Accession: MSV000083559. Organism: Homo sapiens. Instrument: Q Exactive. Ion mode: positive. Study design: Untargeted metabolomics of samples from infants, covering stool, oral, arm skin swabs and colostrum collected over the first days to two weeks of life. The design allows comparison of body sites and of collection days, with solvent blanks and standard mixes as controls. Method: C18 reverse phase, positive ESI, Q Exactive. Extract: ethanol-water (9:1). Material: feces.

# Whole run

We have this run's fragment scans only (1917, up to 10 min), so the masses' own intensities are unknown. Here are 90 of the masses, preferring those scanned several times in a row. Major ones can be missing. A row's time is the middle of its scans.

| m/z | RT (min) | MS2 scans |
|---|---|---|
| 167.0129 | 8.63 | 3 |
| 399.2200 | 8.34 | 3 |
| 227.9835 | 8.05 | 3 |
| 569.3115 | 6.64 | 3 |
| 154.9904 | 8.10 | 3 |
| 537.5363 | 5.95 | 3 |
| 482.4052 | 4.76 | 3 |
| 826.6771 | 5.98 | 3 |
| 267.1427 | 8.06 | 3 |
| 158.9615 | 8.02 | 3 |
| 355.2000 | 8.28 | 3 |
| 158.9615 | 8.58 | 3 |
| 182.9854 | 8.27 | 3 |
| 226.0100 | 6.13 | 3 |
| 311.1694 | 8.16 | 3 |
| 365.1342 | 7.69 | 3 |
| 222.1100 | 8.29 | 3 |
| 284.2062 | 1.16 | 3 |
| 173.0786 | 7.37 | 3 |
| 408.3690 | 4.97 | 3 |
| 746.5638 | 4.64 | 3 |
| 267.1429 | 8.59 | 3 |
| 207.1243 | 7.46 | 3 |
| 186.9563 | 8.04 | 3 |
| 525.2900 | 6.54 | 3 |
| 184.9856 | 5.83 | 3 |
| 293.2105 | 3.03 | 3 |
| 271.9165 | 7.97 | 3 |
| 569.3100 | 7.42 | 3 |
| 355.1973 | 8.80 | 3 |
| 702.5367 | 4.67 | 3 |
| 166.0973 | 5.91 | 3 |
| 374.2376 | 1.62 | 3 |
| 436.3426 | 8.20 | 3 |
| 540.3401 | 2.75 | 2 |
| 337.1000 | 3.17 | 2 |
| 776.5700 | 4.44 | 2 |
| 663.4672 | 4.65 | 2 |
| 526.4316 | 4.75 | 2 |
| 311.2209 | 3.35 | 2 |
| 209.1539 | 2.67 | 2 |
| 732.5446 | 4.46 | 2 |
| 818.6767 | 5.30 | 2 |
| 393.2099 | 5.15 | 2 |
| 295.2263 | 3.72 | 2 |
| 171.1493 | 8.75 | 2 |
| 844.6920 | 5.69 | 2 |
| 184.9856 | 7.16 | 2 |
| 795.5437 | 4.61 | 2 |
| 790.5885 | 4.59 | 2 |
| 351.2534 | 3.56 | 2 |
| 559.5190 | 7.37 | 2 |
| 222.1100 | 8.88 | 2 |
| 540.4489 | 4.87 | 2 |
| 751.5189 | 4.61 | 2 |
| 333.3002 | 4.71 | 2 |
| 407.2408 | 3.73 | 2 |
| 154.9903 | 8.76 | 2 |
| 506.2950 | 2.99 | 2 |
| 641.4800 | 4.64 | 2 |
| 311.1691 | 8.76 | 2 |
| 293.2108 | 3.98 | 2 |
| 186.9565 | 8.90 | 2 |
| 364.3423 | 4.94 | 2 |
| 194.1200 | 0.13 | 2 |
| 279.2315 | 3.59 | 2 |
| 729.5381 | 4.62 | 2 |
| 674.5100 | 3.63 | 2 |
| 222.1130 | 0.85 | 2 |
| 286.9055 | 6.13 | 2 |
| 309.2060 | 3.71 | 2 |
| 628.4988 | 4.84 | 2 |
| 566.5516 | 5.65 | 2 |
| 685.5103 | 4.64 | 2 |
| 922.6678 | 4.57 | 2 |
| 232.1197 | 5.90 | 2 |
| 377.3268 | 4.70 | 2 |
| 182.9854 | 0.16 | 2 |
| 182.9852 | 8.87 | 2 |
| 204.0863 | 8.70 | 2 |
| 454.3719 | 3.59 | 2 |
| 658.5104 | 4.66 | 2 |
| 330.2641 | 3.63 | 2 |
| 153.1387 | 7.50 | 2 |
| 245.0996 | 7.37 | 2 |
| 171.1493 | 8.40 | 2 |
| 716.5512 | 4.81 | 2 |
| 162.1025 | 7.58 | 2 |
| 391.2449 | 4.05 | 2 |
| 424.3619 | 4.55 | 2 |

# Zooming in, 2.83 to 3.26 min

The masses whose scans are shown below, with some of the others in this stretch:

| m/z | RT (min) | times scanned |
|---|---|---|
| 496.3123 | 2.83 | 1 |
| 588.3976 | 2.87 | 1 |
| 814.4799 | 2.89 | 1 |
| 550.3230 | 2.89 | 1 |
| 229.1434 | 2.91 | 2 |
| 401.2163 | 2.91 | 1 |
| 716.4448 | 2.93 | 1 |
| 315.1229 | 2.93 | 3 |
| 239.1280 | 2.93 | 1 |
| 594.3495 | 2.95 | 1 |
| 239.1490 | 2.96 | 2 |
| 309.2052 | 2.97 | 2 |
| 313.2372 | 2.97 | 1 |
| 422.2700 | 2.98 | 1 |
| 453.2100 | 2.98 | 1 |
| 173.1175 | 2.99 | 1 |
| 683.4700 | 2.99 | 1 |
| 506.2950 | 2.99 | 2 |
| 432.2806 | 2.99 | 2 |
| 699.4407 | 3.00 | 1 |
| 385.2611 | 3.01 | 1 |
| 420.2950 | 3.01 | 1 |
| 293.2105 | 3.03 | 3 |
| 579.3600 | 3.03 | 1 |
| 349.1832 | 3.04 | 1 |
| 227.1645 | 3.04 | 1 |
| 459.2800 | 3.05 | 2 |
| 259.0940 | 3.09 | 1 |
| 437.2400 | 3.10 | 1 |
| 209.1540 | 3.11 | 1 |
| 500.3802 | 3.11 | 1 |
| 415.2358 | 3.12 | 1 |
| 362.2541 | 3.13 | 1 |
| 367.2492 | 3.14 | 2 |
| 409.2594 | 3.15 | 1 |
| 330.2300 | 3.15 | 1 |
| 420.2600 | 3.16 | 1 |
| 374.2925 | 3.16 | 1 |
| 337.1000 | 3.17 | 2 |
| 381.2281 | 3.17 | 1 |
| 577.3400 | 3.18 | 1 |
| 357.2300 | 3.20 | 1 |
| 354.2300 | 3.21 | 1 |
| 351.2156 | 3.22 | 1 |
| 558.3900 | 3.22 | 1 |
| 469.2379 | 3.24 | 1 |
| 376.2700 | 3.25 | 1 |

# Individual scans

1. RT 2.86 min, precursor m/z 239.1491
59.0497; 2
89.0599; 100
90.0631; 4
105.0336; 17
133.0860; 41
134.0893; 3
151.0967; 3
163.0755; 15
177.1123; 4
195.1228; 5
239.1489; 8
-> [M+H]+ of C10H22O6; probably pentaethylene glycol, OCCOCCOCCOCCOCCO or a near isomer. Estimated probability 0.73. Likely class: Organooxygen compounds.
Annotated peaks:
- 89.0599 C4H9O2+
- 105.0336 C7H5O+
- 195.1228 C8H19O5+ loss of C2H4O
- 239.1489 precursor
Chance of each structure for C10H22O6 [M+H]+:
- pentaethylene glycol, OCCOCCOCCOCCOCCO 0.46
- other 0.54

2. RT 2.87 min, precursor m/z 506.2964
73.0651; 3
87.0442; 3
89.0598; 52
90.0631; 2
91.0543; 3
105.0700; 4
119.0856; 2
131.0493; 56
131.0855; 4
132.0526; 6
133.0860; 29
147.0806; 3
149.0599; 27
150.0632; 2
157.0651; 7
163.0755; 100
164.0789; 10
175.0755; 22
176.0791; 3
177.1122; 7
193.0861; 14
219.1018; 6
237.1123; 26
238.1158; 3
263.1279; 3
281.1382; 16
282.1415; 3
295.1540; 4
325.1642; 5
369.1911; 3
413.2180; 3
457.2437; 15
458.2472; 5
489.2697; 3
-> Ion C24H44NO10+, likely [M+NH4]+ of C24H40O10; structure open. This scan alone may not settle the call. Estimated probability 0.77.
Annotated peaks:
- 89.0598 C4H9O2+
- 131.0493 C9H7O+
- 149.0599 C9H9O2+
- 157.0651 C11H9O+
- 163.0755 C10H11O2+
- 175.0755 C11H11O2+
- 193.0861 C11H13O3+
- 219.1018 C13H15O3+
- 237.1123 C13H17O4+
- 457.2437 C23H37O9+

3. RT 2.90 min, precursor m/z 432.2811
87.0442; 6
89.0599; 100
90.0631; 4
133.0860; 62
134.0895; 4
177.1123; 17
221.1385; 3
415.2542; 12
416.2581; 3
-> Likely Nonaethylene glycol, OCCOCCOCCOCCOCCOCCOCCOCCOCCO (C18H38O10, [M+NH4]+). Estimated probability 0.88. Likely class: Organooxygen compounds.
Annotated peaks:
- 87.0442 C4H7O2+
- 89.0599 C4H9O2+ (piece *CCOCCO)
- 415.2542 C18H39O10+ loss of NH3
Chance of each structure for C18H38O10 [M+NH4]+:
- Nonaethylene glycol, OCCOCCOCCOCCOCCOCCOCCOCCOCCO 0.88
- other 0.12

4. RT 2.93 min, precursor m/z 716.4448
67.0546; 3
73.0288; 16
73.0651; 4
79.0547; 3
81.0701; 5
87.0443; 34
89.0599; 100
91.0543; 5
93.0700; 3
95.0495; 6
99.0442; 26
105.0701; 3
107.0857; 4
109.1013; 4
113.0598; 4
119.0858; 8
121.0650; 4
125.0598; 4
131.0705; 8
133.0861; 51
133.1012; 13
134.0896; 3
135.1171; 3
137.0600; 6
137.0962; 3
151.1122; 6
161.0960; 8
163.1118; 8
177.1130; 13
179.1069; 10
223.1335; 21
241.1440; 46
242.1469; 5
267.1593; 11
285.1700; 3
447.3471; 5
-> Low-mass fragments fit 119.0858 C9H11+, 91.0543 C7H7+, 89.0599 C4H9O2+, 87.0443 C4H7O2+, 73.0288 C3H5O2+. Candidate ion formulas, none certain: C33H66NO15+ 0.10.

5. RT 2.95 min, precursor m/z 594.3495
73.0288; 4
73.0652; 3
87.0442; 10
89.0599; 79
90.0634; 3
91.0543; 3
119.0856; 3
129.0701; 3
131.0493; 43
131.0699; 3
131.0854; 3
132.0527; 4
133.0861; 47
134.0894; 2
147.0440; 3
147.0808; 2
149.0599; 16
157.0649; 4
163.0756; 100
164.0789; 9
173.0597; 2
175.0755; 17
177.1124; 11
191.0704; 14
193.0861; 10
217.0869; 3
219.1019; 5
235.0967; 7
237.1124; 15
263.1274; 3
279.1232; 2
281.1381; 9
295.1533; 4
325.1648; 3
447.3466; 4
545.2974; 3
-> Low-mass fragments fit 89.0599 C4H9O2+, 87.0442 C4H7O2+.

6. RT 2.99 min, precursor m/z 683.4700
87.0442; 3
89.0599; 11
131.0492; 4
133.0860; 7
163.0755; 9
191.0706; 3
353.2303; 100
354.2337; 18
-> Tentative composition C36H68NaO10+. Estimated probability 0.54.
Annotated peaks:
- 163.0755 C10H11O2+

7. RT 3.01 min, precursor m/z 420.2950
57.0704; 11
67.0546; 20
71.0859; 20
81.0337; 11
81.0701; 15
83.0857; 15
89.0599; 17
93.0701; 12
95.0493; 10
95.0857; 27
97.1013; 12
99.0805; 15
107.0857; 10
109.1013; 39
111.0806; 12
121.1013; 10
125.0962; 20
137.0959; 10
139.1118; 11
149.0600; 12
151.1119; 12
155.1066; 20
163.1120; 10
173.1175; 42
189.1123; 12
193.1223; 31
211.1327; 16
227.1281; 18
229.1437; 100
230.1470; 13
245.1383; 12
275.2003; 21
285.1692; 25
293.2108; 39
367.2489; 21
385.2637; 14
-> Ion C21H42NO7+, likely [M+NH4]+ of C21H38O7; structure open. Estimated probability 0.98.
Annotated peaks:
- 57.0704 C4H9+
- 67.0546 C5H7+
- 71.0859 C5H11+
- 81.0337 C5H5O+
- 81.0701 C6H9+
- 83.0857 C6H11+
- 89.0599 C4H9O2+
- 93.0701 C7H9+
- 95.0493 C6H7O+
- 95.0857 C7H11+
- 97.1013 C7H13+
- 99.0805 C6H11O+
- 107.0857 C8H11+
- 109.1013 C8H13+
- 111.0806 C7H11O+
- 121.1013 C9H13+
- 125.0962 C8H13O+
- 137.0959 C9H13O+
- 139.1118 C9H15O+
- 149.0600 C9H9O2+
- 151.1119 C10H15O+
- 155.1066 C9H15O2+
- 163.1120 C11H15O+
- 173.1175 C9H17O3+
- 189.1123 C9H17O4+
- 193.1223 C12H17O2+
- 211.1327 C12H19O3+
- 227.1281 C12H19O4+
- 229.1437 C12H21O4+
- 245.1383 C12H21O5+
- 275.2003 C18H27O2+
- 293.2108 C18H29O3+
- 367.2489 C21H35O5+ loss of 2 H2O + NH3

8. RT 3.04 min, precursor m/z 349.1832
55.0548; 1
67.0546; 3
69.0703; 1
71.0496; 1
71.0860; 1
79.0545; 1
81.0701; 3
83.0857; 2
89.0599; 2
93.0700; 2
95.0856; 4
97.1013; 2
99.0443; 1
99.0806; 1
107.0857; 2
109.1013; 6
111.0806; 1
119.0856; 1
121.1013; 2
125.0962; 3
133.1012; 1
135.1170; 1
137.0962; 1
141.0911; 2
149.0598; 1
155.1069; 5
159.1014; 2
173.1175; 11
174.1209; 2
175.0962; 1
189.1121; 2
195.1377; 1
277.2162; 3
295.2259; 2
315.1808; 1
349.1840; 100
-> [M+Na]+ of C14H30O8; best candidate, uncertain: heptaethylene glycol, OCCOCCOCCOCCOCCOCCOCCO. This ion alone may not settle the call. Estimated probability 0.50.
Annotated peaks:
- 55.0548 C4H7+
- 67.0546 C5H7+
- 69.0703 C5H9+
- 71.0496 C4H7O+
- 71.0860 C5H11+
- 79.0545 C6H7+
- 81.0701 C6H9+
- 83.0857 C6H11+
- 89.0599 C4H9O2+
- 93.0700 C7H9+
- 95.0856 C7H11+
- 97.1013 C7H13+
- 99.0443 C5H7O2+
- 99.0806 C6H11O+
- 107.0857 C8H11+
- 109.1013 C8H13+
- 111.0806 C7H11O+
- 119.0856 C9H11+
- 121.1013 C9H13+
- 125.0962 C8H13O+
- 135.1170 C10H15+
- 137.0962 C9H13O+
- 141.0911 C8H13O2+
- 149.0598 C9H9O2+
- 155.1069 C9H15O2+
- 159.1014 C8H15O3+
- 173.1175 C9H17O3+
- 175.0962 C8H15O4+
- 189.1121 C9H17O4+
- 195.1377 C12H19O2+
- 349.1840 precursor

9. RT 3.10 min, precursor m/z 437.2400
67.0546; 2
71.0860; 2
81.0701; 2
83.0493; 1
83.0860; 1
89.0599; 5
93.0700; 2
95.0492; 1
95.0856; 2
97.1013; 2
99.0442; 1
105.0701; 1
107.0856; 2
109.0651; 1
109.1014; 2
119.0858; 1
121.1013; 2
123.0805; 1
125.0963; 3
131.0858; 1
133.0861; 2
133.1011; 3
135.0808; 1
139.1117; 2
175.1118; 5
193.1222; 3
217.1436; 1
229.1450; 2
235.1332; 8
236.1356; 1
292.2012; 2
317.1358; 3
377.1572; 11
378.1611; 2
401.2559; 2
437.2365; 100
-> Tentative composition C21H33N4O6+. This spectrum alone may not be enough to confirm it. Estimated probability 0.50.
Annotated peaks:
- 67.0546 C5H7+
- 71.0860 C5H11+
- 81.0701 C6H9+
- 83.0493 C5H7O+
- 83.0860 C6H11+
- 93.0700 C7H9+
- 95.0492 C6H7O+
- 95.0856 C7H11+
- 97.1013 C7H13+
- 99.0442 C5H7O2+
- 105.0701 C8H9+
- 107.0856 C8H11+
- 109.0651 C7H9O+
- 109.1014 C8H13+
- 119.0858 C9H11+
- 121.1013 C9H13+
- 123.0805 C8H11O+
- 125.0963 C8H13O+
- 131.0858 C10H11+
- 135.0808 C9H11O+
- 139.1117 C9H15O+
- 175.1118 C12H15O+
- 193.1222 C12H17O2+
- 235.1332 C14H19O3+
- 292.2012 C16H26N3O2+
- 317.1358 C16H19N3O4+•
- 377.1572 C18H23N3O6+•
- 437.2365 precursor

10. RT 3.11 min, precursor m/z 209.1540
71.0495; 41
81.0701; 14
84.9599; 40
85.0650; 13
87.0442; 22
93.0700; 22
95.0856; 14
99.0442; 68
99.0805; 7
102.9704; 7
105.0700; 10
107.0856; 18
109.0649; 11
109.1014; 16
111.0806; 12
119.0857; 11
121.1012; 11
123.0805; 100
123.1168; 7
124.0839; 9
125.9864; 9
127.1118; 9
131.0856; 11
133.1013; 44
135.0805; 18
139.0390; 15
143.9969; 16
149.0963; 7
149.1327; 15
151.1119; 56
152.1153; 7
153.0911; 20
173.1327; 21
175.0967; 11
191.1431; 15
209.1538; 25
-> Ion C13H21O2+, likely [M+H]+ of C13H20O2; structure open. Estimated probability 0.78.
Annotated peaks:
- 71.0495 C4H7O+
- 81.0701 C6H9+
- 85.0650 C5H9O+
- 87.0442 C4H7O2+
- 93.0700 C7H9+
- 95.0856 C7H11+
- 99.0442 C5H7O2+
- 99.0805 C6H11O+
- 105.0700 C8H9+
- 107.0856 C8H11+
- 109.0649 C7H9O+
- 109.1014 C8H13+
- 111.0806 C7H11O+ loss of C6H10O
- 119.0857 C9H11+ loss of C4H10O2
- 121.1012 C9H13+ loss of C4H8O2
- 123.0805 C8H11O+ loss of C5H10O
- 123.1168 C9H15+ loss of C4H6O2
- 127.1118 C8H15O+ loss of C5H6O
- 131.0856 C10H11+
- 135.0805 C9H11O+ loss of C4H10O
- 149.0963 C10H13O+ loss of C3H8O
- 149.1327 C11H17+ loss of C2H4O2
- 151.1119 C10H15O+ loss of C3H6O
- 153.0911 C9H13O2+ loss of C4H8
- 173.1327 C13H17+ loss of 2 H2O
- 191.1431 C13H19O+ loss of H2O
- 209.1538 precursor
Chance of each structure for C13H20O2 [M+H]+:
- CC(=O)C=CC12OC1(C)CCCC2(C)C 0.11
- 3,5,5-trimethyl-4-(3-oxobutyl)cyclohex-2-en-1-one, CC(=O)CCC1C(C)=CC(=O)CC1(C)C 0.09
- other 0.80

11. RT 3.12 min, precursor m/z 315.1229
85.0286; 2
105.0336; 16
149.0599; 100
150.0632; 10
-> Likely Diethylene glycol dibenzoate, O=C(OCCOCCOC(=O)c1ccccc1)c1ccccc1 (C18H18O5, [M+H]+). Estimated probability 0.84.
Annotated peaks:
- 105.0336 C7H5O+ benzoyl
- 149.0599 C9H9O2+ (piece *CCOC(=O)c1ccccc1)
Chance of each structure for C18H18O5 [M+H]+:
- Diethylene glycol dibenzoate, O=C(OCCOCCOC(=O)c1ccccc1)c1ccccc1 0.84
- other 0.16

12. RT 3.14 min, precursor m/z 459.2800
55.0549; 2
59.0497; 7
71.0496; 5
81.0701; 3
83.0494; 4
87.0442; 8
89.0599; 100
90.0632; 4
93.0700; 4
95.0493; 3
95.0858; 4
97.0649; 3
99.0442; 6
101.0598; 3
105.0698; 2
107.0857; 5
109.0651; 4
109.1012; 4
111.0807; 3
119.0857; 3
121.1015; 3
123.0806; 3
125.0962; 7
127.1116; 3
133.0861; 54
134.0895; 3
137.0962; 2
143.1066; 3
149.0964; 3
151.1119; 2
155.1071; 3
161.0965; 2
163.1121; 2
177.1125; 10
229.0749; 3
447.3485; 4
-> Likely decaethylene glycol, OCCOCCOCCOCCOCCOCCOCCOCCOCCOCCO (C20H42O11, [M+H]+). Estimated probability 0.73. Likely class: Organooxygen compounds.
Annotated peaks:
- 59.0497 C3H7O+
- 71.0496 C4H7O+
- 87.0442 C4H7O2+
- 89.0599 C4H9O2+ (piece *CCOCCO)
- 95.0858 C7H11+
- 99.0442 C5H7O2+
- 107.0857 C8H11+
- 125.0962 C8H13O+
Chance of each structure for C20H42O11 [M+H]+:
- decaethylene glycol, OCCOCCOCCOCCOCCOCCOCCOCCOCCOCCO 0.73
- other 0.27

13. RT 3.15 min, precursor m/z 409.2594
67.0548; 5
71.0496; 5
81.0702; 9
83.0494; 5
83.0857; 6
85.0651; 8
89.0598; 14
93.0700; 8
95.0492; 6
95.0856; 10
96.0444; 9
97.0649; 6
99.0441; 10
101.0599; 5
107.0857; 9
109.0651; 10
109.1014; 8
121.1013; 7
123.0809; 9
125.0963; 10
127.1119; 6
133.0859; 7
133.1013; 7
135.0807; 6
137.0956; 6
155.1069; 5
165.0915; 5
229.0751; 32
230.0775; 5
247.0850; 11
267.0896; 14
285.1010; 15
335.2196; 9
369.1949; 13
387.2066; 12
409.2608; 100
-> Low-mass fragments fit 121.1013 C9H13+, 109.1014 C8H13+, 107.0857 C8H11+, 95.0856 C7H11+, 93.0700 C7H9+, 89.0598 C4H9O2+, 83.0857 C6H11+, 81.0702 C6H9+, 67.0548 C5H7+.

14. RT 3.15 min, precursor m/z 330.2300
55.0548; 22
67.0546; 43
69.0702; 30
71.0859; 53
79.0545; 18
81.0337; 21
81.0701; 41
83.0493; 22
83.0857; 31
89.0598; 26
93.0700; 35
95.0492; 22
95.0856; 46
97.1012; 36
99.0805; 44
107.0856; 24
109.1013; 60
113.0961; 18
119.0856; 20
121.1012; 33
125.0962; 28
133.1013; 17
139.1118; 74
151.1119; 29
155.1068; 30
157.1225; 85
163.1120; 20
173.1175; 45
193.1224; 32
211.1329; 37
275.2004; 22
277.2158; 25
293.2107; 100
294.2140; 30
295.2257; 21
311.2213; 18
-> Tentative composition C17H32NO5+. This ion alone may not settle the call. Estimated probability 0.63.
Annotated peaks:
- 55.0548 C4H7+
- 67.0546 C5H7+
- 69.0702 C5H9+
- 71.0859 C5H11+
- 79.0545 C6H7+
- 81.0337 C5H5O+
- 81.0701 C6H9+
- 83.0493 C5H7O+
- 83.0857 C6H11+
- 93.0700 C7H9+
- 95.0492 C6H7O+
- 95.0856 C7H11+
- 97.1012 C7H13+
- 99.0805 C6H11O+
- 107.0856 C8H11+
- 109.1013 C8H13+
- 113.0961 C7H13O+
- 119.0856 C9H11+
- 121.1012 C9H13+
- 125.0962 C8H13O+
- 139.1118 C9H15O+
- 151.1119 C10H15O+
- 155.1068 C9H15O2+
- 157.1225 C9H17O2+
- 163.1120 C11H15O+
- 173.1175 C9H17O3+
- 211.1329 C12H19O3+

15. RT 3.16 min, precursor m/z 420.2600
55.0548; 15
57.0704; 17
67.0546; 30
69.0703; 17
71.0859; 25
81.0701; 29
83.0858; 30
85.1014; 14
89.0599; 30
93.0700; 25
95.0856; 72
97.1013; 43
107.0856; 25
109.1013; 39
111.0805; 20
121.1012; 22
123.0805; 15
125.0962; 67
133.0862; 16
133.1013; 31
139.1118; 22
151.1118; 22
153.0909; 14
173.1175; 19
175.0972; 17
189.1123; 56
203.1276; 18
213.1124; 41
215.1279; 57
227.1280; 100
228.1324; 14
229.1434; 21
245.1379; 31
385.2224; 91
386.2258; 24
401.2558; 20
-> Tentative composition C20H38NO8+.
Annotated peaks:
- 55.0548 C4H7+
- 57.0704 C4H9+
- 67.0546 C5H7+
- 69.0703 C5H9+
- 71.0859 C5H11+
- 81.0701 C6H9+
- 83.0858 C6H11+
- 85.1014 C6H13+
- 89.0599 C4H9O2+
- 93.0700 C7H9+
- 95.0856 C7H11+
- 97.1013 C7H13+
- 107.0856 C8H11+
- 109.1013 C8H13+
- 111.0805 C7H11O+
- 121.1012 C9H13+
- 123.0805 C8H11O+
- 125.0962 C8H13O+
- 139.1118 C9H15O+
- 151.1118 C10H15O+
- 153.0909 C9H13O2+
- 173.1175 C9H17O3+
- 175.0972 C8H15O4+
- 189.1123 C9H17O4+
- 203.1276 C10H19O4+
- 213.1124 C11H17O4+
- 215.1279 C11H19O4+
- 227.1280 C12H19O4+
- 229.1434 C12H21O4+
- 245.1379 C12H21O5+
- 385.2224 C20H33O7+ loss of H2O + NH3

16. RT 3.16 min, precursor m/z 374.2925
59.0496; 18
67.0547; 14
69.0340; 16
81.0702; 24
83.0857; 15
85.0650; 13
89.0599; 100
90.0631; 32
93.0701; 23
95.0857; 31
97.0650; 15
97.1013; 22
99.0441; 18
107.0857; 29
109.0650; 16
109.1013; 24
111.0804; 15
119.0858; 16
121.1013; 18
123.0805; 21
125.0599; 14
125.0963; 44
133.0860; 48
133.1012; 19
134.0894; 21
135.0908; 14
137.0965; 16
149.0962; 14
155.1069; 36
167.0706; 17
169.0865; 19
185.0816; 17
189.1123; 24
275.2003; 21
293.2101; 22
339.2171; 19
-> Tentative composition C20H40NO5+. Estimated probability 0.56.
Annotated peaks:
- 59.0496 C3H7O+
- 67.0547 C5H7+
- 69.0340 C4H5O+
- 81.0702 C6H9+
- 83.0857 C6H11+
- 85.0650 C5H9O+
- 93.0701 C7H9+
- 95.0857 C7H11+
- 97.0650 C6H9O+
- 97.1013 C7H13+
- 99.0441 C5H7O2+
- 107.0857 C8H11+
- 109.0650 C7H9O+
- 109.1013 C8H13+
- 111.0804 C7H11O+
- 119.0858 C9H11+
- 121.1013 C9H13+
- 123.0805 C8H11O+
- 125.0599 C7H9O2+
- 125.0963 C8H13O+
- 137.0965 C9H13O+
- 149.0962 C10H13O+
- 155.1069 C9H15O2+
- 167.0706 C9H11O3+
- 169.0865 C9H13O3+
- 185.0816 C9H13O4+
- 189.1123 C9H17O4+
- 275.2003 C18H27O2+
- 293.2101 C18H29O3+

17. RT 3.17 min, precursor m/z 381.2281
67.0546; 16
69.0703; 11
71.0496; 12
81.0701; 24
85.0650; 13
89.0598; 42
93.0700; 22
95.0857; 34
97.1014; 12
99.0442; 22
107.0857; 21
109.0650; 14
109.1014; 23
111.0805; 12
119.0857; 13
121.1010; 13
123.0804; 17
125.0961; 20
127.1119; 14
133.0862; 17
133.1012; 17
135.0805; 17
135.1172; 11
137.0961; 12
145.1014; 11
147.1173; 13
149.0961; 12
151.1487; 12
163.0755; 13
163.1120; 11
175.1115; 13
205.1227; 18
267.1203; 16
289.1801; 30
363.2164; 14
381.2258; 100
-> A weak lead: MG 18:5;O2, C21H32O6, [M+H]+. This scan alone may not settle the call. Estimated probability 0.73.
Annotated peaks:
- 67.0546 C5H7+
- 69.0703 C5H9+
- 71.0496 C4H7O+
- 81.0701 C6H9+
- 85.0650 C5H9O+
- 93.0700 C7H9+
- 95.0857 C7H11+
- 97.1014 C7H13+
- 99.0442 C5H7O2+
- 107.0857 C8H11+
- 109.0650 C7H9O+
- 109.1014 C8H13+
- 111.0805 C7H11O+
- 119.0857 C9H11+
- 121.1010 C9H13+
- 123.0804 C8H11O+
- 125.0961 C8H13O+
- 127.1119 C8H15O+
- 135.0805 C9H11O+
- 135.1172 C10H15+
- 137.0961 C9H13O+
- 145.1014 C11H13+
- 147.1173 C11H15+
- 149.0961 C10H13O+
- 151.1487 C11H19+
- 163.0755 C10H11O2+
- 163.1120 C11H15O+
- 175.1115 C12H15O+
- 205.1227 C13H17O2+
- 289.1801 C18H25O3+ loss of C3H8O3
- 363.2164 C21H31O5+ loss of H2O
- 381.2258 precursor

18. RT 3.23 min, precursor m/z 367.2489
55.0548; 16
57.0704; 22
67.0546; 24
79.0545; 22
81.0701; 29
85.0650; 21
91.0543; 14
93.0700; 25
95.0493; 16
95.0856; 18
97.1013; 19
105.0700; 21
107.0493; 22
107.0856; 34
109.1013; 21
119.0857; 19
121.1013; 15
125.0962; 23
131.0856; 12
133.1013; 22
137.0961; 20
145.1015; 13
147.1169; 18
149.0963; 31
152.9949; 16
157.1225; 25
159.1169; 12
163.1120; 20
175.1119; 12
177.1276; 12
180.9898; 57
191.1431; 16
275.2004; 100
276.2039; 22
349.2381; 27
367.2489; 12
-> A weak lead: MG 18:4;O, C21H34O5, [M+H]+. Estimated probability 0.68.
Annotated peaks:
- 55.0548 C4H7+
- 57.0704 C4H9+
- 67.0546 C5H7+
- 79.0545 C6H7+
- 81.0701 C6H9+
- 85.0650 C5H9O+
- 91.0543 C7H7+
- 93.0700 C7H9+
- 95.0493 C6H7O+
- 95.0856 C7H11+
- 97.1013 C7H13+
- 105.0700 C8H9+
- 107.0493 C7H7O+
- 107.0856 C8H11+
- 109.1013 C8H13+
- 119.0857 C9H11+
- 121.1013 C9H13+
- 125.0962 C8H13O+
- 131.0856 C10H11+
- 137.0961 C9H13O+
- 145.1015 C11H13+
- 147.1169 C11H15+
- 149.0963 C10H13O+
- 157.1225 C9H17O2+
- 159.1169 C12H15+
- 163.1120 C11H15O+
- 175.1119 C12H15O+
- 177.1276 C12H17O+
- 191.1431 C13H19O+
- 275.2004 C18H27O2+ loss of C3H8O3
- 349.2381 C21H33O4+ loss of H2O
- 367.2489 precursor

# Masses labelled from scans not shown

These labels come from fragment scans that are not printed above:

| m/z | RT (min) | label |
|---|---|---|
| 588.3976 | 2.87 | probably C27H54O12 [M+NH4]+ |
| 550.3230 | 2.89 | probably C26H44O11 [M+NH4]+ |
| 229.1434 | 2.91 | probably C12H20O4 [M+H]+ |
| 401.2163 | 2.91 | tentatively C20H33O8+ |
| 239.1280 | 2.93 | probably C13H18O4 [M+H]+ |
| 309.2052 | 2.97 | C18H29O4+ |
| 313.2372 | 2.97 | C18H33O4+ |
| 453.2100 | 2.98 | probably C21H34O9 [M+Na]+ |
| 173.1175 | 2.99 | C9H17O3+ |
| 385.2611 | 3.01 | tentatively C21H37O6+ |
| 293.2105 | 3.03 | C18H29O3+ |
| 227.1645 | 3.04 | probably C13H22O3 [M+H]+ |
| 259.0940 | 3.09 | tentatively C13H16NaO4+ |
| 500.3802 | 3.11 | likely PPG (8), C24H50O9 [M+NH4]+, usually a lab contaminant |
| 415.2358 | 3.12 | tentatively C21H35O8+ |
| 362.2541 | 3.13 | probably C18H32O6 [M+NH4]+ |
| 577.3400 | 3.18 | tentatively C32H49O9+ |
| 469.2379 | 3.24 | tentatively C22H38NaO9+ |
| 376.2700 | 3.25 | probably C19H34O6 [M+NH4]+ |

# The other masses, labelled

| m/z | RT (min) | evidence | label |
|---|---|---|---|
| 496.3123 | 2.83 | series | likely a PEG-type polymer or detergent, in a series with steps of C2H4O |
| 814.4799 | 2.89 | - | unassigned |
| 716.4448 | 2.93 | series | likely a PEG-type polymer or detergent, in a series with steps of C2H4O |
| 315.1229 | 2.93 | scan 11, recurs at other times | likely Diethylene glycol dibenzoate, C18H18O5 [M+H]+, usually a lab contaminant (perhaps background, or a peak's tail) |
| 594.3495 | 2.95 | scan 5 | unassigned |
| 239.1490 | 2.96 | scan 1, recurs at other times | likely pentaethylene glycol or an isomer, C10H22O6 [M+H]+, usually a lab contaminant (perhaps background, or a peak's tail) |
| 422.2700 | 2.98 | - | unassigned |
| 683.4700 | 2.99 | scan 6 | tentatively C36H68NaO10+ |
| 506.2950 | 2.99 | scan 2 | probably C24H40O10 [M+NH4]+ |
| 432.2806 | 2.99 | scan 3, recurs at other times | likely Nonaethylene glycol, C18H38O10 [M+NH4]+, usually a lab contaminant (perhaps background, or a peak's tail) |
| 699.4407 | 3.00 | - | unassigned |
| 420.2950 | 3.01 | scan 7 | probably C21H38O7 [M+NH4]+ |
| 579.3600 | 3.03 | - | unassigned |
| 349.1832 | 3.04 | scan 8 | tentatively heptaethylene glycol, C14H30O8 [M+Na]+, usually a lab contaminant |
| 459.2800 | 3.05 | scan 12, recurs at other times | likely decaethylene glycol, C20H42O11 [M+H]+, usually a lab contaminant (perhaps background, or a peak's tail) |
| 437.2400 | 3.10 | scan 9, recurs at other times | tentatively C21H33N4O6+ (perhaps background, or a peak's tail) |
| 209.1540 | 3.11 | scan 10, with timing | probably [M+H-H2O]+ of the molecule that gives 227.1645 (C13H22O3) |
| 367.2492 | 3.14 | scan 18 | tentatively MG 18:4;O, C21H34O5 [M+H]+ |
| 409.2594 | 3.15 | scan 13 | unassigned |
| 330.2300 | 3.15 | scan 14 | tentatively C17H32NO5+ |
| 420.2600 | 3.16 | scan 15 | tentatively C20H38NO8+ |
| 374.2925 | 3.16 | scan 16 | tentatively C20H40NO5+ |
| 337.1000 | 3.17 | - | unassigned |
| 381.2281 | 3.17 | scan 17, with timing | tentatively MG 18:5;O2, C21H32O6 [M+H]+, though it may just be [M+Na]+ of the molecule that gives 376.2700 (C19H34O6) |
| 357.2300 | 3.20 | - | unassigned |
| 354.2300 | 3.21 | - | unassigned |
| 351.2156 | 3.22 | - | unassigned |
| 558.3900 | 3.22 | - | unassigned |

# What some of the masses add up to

- At 3.04 min, 2 masses probably come from one molecule, C13H22O3: 227.1645 [M+H]+ and 209.1540 [M+H-H2O]+.